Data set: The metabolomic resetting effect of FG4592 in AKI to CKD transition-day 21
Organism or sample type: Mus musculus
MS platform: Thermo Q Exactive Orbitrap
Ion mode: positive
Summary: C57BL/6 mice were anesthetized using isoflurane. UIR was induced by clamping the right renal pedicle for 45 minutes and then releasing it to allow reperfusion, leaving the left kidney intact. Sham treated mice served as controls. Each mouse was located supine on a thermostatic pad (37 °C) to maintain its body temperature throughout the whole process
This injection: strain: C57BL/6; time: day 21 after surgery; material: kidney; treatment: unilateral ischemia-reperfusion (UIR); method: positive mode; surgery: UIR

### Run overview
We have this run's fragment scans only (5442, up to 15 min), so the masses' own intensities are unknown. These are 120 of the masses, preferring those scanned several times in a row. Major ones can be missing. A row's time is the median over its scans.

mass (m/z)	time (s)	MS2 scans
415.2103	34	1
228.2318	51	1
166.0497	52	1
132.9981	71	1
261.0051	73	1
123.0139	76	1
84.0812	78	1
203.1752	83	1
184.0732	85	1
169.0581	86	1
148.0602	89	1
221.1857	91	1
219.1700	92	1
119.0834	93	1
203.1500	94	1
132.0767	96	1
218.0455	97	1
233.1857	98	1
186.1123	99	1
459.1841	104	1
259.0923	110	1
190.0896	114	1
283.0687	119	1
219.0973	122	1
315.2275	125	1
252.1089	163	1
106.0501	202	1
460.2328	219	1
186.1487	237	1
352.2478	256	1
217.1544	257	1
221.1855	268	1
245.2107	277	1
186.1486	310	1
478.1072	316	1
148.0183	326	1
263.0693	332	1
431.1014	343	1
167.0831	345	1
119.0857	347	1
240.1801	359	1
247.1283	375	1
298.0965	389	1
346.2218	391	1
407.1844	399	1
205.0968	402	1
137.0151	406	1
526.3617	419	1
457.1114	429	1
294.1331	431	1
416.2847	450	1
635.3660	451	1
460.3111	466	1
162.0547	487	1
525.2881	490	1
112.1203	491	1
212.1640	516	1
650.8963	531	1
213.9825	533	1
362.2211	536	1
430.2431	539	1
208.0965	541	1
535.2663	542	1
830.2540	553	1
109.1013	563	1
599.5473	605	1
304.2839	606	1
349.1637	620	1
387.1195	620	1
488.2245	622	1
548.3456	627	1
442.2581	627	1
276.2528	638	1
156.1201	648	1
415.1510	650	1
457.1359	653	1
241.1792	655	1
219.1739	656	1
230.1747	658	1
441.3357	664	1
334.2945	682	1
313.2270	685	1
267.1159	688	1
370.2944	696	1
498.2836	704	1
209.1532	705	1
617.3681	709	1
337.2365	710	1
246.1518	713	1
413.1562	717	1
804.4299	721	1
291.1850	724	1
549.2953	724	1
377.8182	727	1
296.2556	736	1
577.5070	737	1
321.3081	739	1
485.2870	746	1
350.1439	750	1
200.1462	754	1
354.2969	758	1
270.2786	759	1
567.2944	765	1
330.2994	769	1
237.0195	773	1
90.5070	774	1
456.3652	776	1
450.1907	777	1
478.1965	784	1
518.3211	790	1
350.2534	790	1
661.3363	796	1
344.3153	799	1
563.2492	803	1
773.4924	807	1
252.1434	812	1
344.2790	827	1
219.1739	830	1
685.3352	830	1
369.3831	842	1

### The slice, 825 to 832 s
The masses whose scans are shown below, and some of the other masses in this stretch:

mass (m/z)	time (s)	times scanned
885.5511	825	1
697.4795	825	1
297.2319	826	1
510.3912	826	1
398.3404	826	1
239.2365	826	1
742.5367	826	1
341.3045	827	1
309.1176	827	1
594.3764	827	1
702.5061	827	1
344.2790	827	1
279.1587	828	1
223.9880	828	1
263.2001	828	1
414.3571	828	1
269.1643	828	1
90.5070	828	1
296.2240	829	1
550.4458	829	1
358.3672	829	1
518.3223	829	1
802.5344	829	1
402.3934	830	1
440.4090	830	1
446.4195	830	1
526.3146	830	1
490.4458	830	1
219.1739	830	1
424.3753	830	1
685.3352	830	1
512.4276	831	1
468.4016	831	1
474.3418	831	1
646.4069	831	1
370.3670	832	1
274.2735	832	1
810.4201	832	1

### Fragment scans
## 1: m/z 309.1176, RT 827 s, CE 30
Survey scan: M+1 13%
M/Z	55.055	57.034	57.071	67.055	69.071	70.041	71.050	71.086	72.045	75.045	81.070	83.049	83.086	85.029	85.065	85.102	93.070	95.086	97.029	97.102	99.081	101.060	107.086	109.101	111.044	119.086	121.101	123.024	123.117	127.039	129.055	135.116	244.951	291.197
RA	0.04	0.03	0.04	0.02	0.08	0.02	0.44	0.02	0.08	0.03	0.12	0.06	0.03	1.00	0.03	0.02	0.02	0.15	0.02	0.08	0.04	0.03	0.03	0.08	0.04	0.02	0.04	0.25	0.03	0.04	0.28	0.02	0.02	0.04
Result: The ion is C12H21O9+. Confidence 0.97.
Structure candidates, most likely first:
  CC1OC(OC2C3COC(O3)C(O)C2O)C(O)C(O)C1O as [M+H]+ (in silico) (0.05)
  Robinose, CC1OC(OCC2OC(O)C(O)C(O)C2O)C(O)C(O)C1O as [M+H-H2O]+ (0.04)
  Neohesperidose, CC1OC(OC2C(O)OC(CO)C(O)C2O)C(O)C(O)C1O as [M+H-H2O]+ (0.04)
  not listed (0.87)
Peaks:
  129.055 = C6H9O3+
  121.101 = C9H13+
  109.101 = C8H13+
  99.081 = C6H11O+
  97.102 = C7H13+
  95.086 = C7H11+
  85.029 = C4H5O2+
  83.049 = C5H7O+
  81.070 = C6H9+
  71.050 = C4H7O+
  69.071 = C5H9+
  57.071 = C4H9+

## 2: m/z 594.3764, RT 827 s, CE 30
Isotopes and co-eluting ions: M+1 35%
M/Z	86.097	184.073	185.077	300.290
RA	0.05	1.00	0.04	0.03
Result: A weak lead: PC 21:1;O, C29H56NO9P, [M+H]+. Confidence 0.54.
Peaks:
  184.073 = C5H15NO4P+
  86.097 = C5H12N+

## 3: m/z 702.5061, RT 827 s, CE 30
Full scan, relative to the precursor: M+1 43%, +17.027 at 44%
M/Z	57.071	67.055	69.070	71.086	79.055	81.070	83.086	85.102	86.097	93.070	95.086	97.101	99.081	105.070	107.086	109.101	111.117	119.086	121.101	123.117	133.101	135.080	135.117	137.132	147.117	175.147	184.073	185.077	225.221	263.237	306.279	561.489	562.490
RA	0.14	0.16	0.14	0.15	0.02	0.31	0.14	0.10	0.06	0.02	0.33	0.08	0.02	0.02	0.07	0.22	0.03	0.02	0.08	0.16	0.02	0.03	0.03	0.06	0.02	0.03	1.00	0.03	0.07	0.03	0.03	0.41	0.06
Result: The ion is C38H73NO8P+. Confidence 1.00.
Peaks:
  561.489 = C36H65O4+
  225.221 = C15H29O+
  184.073 = C5H15NO4P+
  137.132 = C10H17+
  123.117 = C9H15+
  121.101 = C9H13+
  109.101 = C8H13+
  107.086 = C8H11+
  97.101 = C7H13+
  95.086 = C7H11+
  86.097 = C5H12N+
  85.102 = C6H13+
  83.086 = C6H11+
  81.070 = C6H9+
  71.086 = C5H11+
  69.070 = C5H9+
  67.055 = C5H7+
  57.071 = C4H9+

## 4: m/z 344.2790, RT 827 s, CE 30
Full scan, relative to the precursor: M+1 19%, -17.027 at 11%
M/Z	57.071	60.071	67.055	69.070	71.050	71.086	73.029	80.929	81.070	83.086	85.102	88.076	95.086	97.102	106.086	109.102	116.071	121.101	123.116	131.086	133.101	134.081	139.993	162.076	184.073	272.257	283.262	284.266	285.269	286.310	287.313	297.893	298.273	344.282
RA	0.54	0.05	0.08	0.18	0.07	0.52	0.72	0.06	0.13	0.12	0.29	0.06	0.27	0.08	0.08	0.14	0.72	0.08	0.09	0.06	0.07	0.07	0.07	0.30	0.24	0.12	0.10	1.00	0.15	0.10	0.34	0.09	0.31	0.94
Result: Tentative composition C19H38NO4+. Confidence 0.79.
Peaks:
  344.282 = C19H38NO4+ (precursor)
  162.076 = C6H12NO4+
  134.081 = C5H12NO3+
  133.101 = C10H13+
  131.086 = C10H11+
  123.116 = C9H15+
  121.101 = C9H13+
  116.071 = C5H10NO2+
  109.102 = C8H13+
  106.086 = C4H12NO2+
  97.102 = C7H13+
  95.086 = C7H11+
  88.076 = C4H10NO+
  85.102 = C6H13+
  83.086 = C6H11+
  81.070 = C6H9+
  73.029 = C3H5O2+
  71.086 = C5H11+
  71.050 = C4H7O+
  69.070 = C5H9+
  67.055 = C5H7+
  57.071 = C4H9+

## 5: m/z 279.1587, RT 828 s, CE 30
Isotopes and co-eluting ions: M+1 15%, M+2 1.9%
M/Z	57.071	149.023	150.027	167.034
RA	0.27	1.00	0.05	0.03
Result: [M+H]+ of C16H22O4; a weak lead is Dibutyl phthalate, CCCCOC(=O)c1ccccc1C(=O)OCCCC or something close to it. Confidence 0.55. Likely class: Benzene and substituted derivatives.
Peaks:
  149.023 = C8H5O3+
  57.071 = C4H9+

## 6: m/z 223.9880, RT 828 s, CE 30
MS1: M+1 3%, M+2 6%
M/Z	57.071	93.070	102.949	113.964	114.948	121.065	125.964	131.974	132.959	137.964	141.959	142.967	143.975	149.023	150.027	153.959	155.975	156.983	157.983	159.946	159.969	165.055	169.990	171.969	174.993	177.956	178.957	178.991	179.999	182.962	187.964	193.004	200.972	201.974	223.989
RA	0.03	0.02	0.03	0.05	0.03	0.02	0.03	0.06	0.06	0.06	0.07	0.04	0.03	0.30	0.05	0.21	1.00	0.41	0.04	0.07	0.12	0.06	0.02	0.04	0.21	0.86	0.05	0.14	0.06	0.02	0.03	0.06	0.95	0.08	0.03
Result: Reads as inorganic or metal-containing ion. Confidence 0.80.

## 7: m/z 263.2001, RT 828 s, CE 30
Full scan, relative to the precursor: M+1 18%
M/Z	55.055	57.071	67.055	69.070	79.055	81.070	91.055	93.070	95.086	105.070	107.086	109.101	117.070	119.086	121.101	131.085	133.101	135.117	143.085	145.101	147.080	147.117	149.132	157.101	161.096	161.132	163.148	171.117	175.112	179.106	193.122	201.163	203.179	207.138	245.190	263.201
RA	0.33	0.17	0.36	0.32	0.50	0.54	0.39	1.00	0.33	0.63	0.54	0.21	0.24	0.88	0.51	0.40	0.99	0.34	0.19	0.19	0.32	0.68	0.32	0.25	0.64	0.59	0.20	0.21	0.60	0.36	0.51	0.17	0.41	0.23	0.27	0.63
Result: A weak lead: FA 17:3;O, C17H28O3, [M+H-H2O]+. Confidence 0.69.
Peaks:
  263.201 = C17H27O2+ (precursor)
  245.190 = C17H25O+ (H2O lost)
  207.138 = C13H19O2+ (C4H8 lost)
  203.179 = C15H23+ (C2H4O2 lost)
  201.163 = C15H21+ (C2H6O2 lost)
  193.122 = C12H17O2+ (C5H10 lost)
  179.106 = C11H15O2+ (C6H12 lost)
  175.112 = C12H15O+ (C5H12O lost)
  163.148 = C12H19+
  161.132 = C12H17+
  161.096 = C11H13O+
  149.132 = C11H17+
  147.117 = C11H15+
  147.080 = C10H11O+
  145.101 = C11H13+
  143.085 = C11H11+
  135.117 = C10H15+
  133.101 = C10H13+
  131.085 = C10H11+
  121.101 = C9H13+
  119.086 = C9H11+
  117.070 = C9H9+
  109.101 = C8H13+
  107.086 = C8H11+
  105.070 = C8H9+
  95.086 = C7H11+
  93.070 = C7H9+
  91.055 = C7H7+
  81.070 = C6H9+
  79.055 = C6H7+
  69.070 = C5H9+
  67.055 = C5H7+
  57.071 = C4H9+
  55.055 = C4H7+

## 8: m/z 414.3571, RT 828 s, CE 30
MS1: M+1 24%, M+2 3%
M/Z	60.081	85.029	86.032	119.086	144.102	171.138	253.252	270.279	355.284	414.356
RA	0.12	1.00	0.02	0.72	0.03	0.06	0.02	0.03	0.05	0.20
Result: CAR 17:0, C24H47NO4, [M+H]+; acylcarnitine by its class-specific fragments.
Peaks:
  414.356 = C24H48NO4+ (precursor)
  171.138 = C10H19O2+
  119.086 = C9H11+
  85.029 = C4H5O2+
  60.081 = C3H10N+

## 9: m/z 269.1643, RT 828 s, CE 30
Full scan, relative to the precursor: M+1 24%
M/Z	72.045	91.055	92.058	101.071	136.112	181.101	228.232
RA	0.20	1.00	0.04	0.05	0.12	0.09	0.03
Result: Ion C17H21N2O+, likely [M+H]+ of C17H20N2O; structure open. Confidence 0.91.
Structure candidates for C17H20N2O [M+H]+, most likely first:
  1,1-dibenzyl-3,3-dimethylurea, CN(C)C(=O)N(Cc1ccccc1)Cc1ccccc1 (0.48)
  not listed (0.52)
Peaks:
  181.101 = C14H13+ (C3H8N2O lost)
  136.112 = C9H14N+
  101.071 = C4H9N2O+
  91.055 = C7H7+
  72.045 = C3H6NO+

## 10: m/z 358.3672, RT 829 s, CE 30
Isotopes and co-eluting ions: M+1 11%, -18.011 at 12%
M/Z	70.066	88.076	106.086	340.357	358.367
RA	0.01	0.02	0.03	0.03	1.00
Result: The ion is C22H48NO2+. Confidence 1.00.

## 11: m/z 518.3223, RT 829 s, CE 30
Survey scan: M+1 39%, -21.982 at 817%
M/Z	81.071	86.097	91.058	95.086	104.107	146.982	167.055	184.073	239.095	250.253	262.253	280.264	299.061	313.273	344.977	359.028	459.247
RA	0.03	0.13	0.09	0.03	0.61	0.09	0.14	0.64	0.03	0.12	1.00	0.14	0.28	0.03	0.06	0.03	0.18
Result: A weak lead: LPC 16:0, C24H50NO7P, [M+Na]+. Confidence 0.56.
Peaks:
  280.264 = C18H34NO+
  262.253 = C18H32N+
  250.253 = C17H32N+
  146.982 = C2H5NaO4P+
  104.107 = C5H14NO+
  86.097 = C5H12N+

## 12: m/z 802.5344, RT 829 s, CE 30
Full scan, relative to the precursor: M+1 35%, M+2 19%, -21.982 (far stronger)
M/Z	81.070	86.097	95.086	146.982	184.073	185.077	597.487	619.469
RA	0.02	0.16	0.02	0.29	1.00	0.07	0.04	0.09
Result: Tentative composition C44H78NNaO8P+. Confidence 0.87.
Peaks:
  146.982 = C2H5NaO4P+
  86.097 = C5H12N+

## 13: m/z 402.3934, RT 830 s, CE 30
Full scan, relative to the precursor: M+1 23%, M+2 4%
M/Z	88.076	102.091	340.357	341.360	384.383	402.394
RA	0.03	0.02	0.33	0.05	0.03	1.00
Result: The ion is C24H52NO3+.

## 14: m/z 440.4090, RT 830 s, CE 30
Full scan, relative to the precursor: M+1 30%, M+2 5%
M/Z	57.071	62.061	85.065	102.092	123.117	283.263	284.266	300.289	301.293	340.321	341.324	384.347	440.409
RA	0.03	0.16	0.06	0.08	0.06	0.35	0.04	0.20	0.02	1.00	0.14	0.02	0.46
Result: Ion C27H54NO3+, likely [M+H]+ of C27H53NO3; structure open.

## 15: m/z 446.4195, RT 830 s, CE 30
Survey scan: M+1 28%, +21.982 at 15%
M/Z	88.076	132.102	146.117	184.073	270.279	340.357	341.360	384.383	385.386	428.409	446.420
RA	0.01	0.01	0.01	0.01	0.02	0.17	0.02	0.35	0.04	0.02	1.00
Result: The ion is C26H56NO4+.

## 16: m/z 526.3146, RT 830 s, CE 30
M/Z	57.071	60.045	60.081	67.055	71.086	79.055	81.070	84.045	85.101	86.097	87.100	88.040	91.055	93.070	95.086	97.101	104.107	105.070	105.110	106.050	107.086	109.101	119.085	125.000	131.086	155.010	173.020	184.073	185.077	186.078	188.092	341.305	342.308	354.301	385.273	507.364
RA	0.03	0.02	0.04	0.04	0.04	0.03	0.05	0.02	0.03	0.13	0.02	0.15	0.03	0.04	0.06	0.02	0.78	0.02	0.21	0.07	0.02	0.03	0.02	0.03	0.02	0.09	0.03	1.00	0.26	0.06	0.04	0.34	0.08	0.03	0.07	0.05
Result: A weak lead: LPS 18:0, C24H48NO9P, [M+H]+. Confidence 0.66. The spectrum may be mixed.
Peaks:
  385.273 = C18H42O6P+
  188.092 = C8H14NO4+
  184.073 = C5H15NO4P+
  155.010 = C3H8O5P+
  106.050 = C3H8NO3+
  104.107 = C5H14NO+
  95.086 = C7H11+
  93.070 = C7H9+
  88.040 = C3H6NO2+
  86.097 = C5H12N+
  81.070 = C6H9+

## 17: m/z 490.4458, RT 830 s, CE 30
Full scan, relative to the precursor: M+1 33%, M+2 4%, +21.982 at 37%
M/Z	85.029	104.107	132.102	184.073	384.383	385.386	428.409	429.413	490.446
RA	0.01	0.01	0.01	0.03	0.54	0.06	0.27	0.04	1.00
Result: Tentative composition C28H60NO5+.

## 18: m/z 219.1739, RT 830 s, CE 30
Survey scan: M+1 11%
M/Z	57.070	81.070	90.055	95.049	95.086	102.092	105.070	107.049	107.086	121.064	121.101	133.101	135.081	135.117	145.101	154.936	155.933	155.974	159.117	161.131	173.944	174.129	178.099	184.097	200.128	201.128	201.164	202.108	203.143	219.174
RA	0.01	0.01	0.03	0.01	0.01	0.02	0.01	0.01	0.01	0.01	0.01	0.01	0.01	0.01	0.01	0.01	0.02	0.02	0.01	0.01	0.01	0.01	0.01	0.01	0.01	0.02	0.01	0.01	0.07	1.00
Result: The ion is C15H23O+.

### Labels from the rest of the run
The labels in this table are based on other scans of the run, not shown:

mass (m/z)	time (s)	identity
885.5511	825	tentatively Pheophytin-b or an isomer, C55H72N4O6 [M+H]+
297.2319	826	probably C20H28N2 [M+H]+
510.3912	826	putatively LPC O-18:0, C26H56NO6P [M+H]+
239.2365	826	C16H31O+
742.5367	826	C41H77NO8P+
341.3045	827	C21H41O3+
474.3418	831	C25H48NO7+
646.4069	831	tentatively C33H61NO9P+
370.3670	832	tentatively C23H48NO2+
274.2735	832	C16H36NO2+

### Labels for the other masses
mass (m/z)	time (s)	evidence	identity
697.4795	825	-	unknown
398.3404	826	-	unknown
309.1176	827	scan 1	C12H21O9+
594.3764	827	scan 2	tentatively PC 21:1;O, C29H56NO9P [M+H]+
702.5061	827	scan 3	C38H73NO8P+
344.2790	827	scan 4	tentatively C19H38NO4+
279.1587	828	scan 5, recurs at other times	tentatively Dibutyl phthalate or an isomer, C16H22O4 [M+H]+, usually a lab contaminant (perhaps background, or a peak's tail)
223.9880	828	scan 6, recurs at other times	probably an inorganic or metal-containing ion (perhaps background, or a peak's tail)
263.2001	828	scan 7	tentatively FA 17:3;O, C17H28O3 [M+H-H2O]+
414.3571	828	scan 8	CAR 17:0, C24H47NO4 [M+H]+
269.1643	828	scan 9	probably C17H20N2O [M+H]+
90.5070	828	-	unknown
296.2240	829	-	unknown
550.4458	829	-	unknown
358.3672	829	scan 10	C22H48NO2+
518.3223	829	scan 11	tentatively LPC 16:0, C24H50NO7P [M+Na]+
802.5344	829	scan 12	tentatively C44H78NNaO8P+
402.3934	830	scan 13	probably C24H52NO3+
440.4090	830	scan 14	probably C27H53NO3 [M+H]+
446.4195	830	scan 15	probably C26H56NO4+
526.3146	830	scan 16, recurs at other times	tentatively LPS 18:0, C24H48NO9P [M+H]+ (the spectrum may be mixed) (perhaps background, or a peak's tail)
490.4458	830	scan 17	tentatively C28H60NO5+
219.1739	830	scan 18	probably C15H23O+
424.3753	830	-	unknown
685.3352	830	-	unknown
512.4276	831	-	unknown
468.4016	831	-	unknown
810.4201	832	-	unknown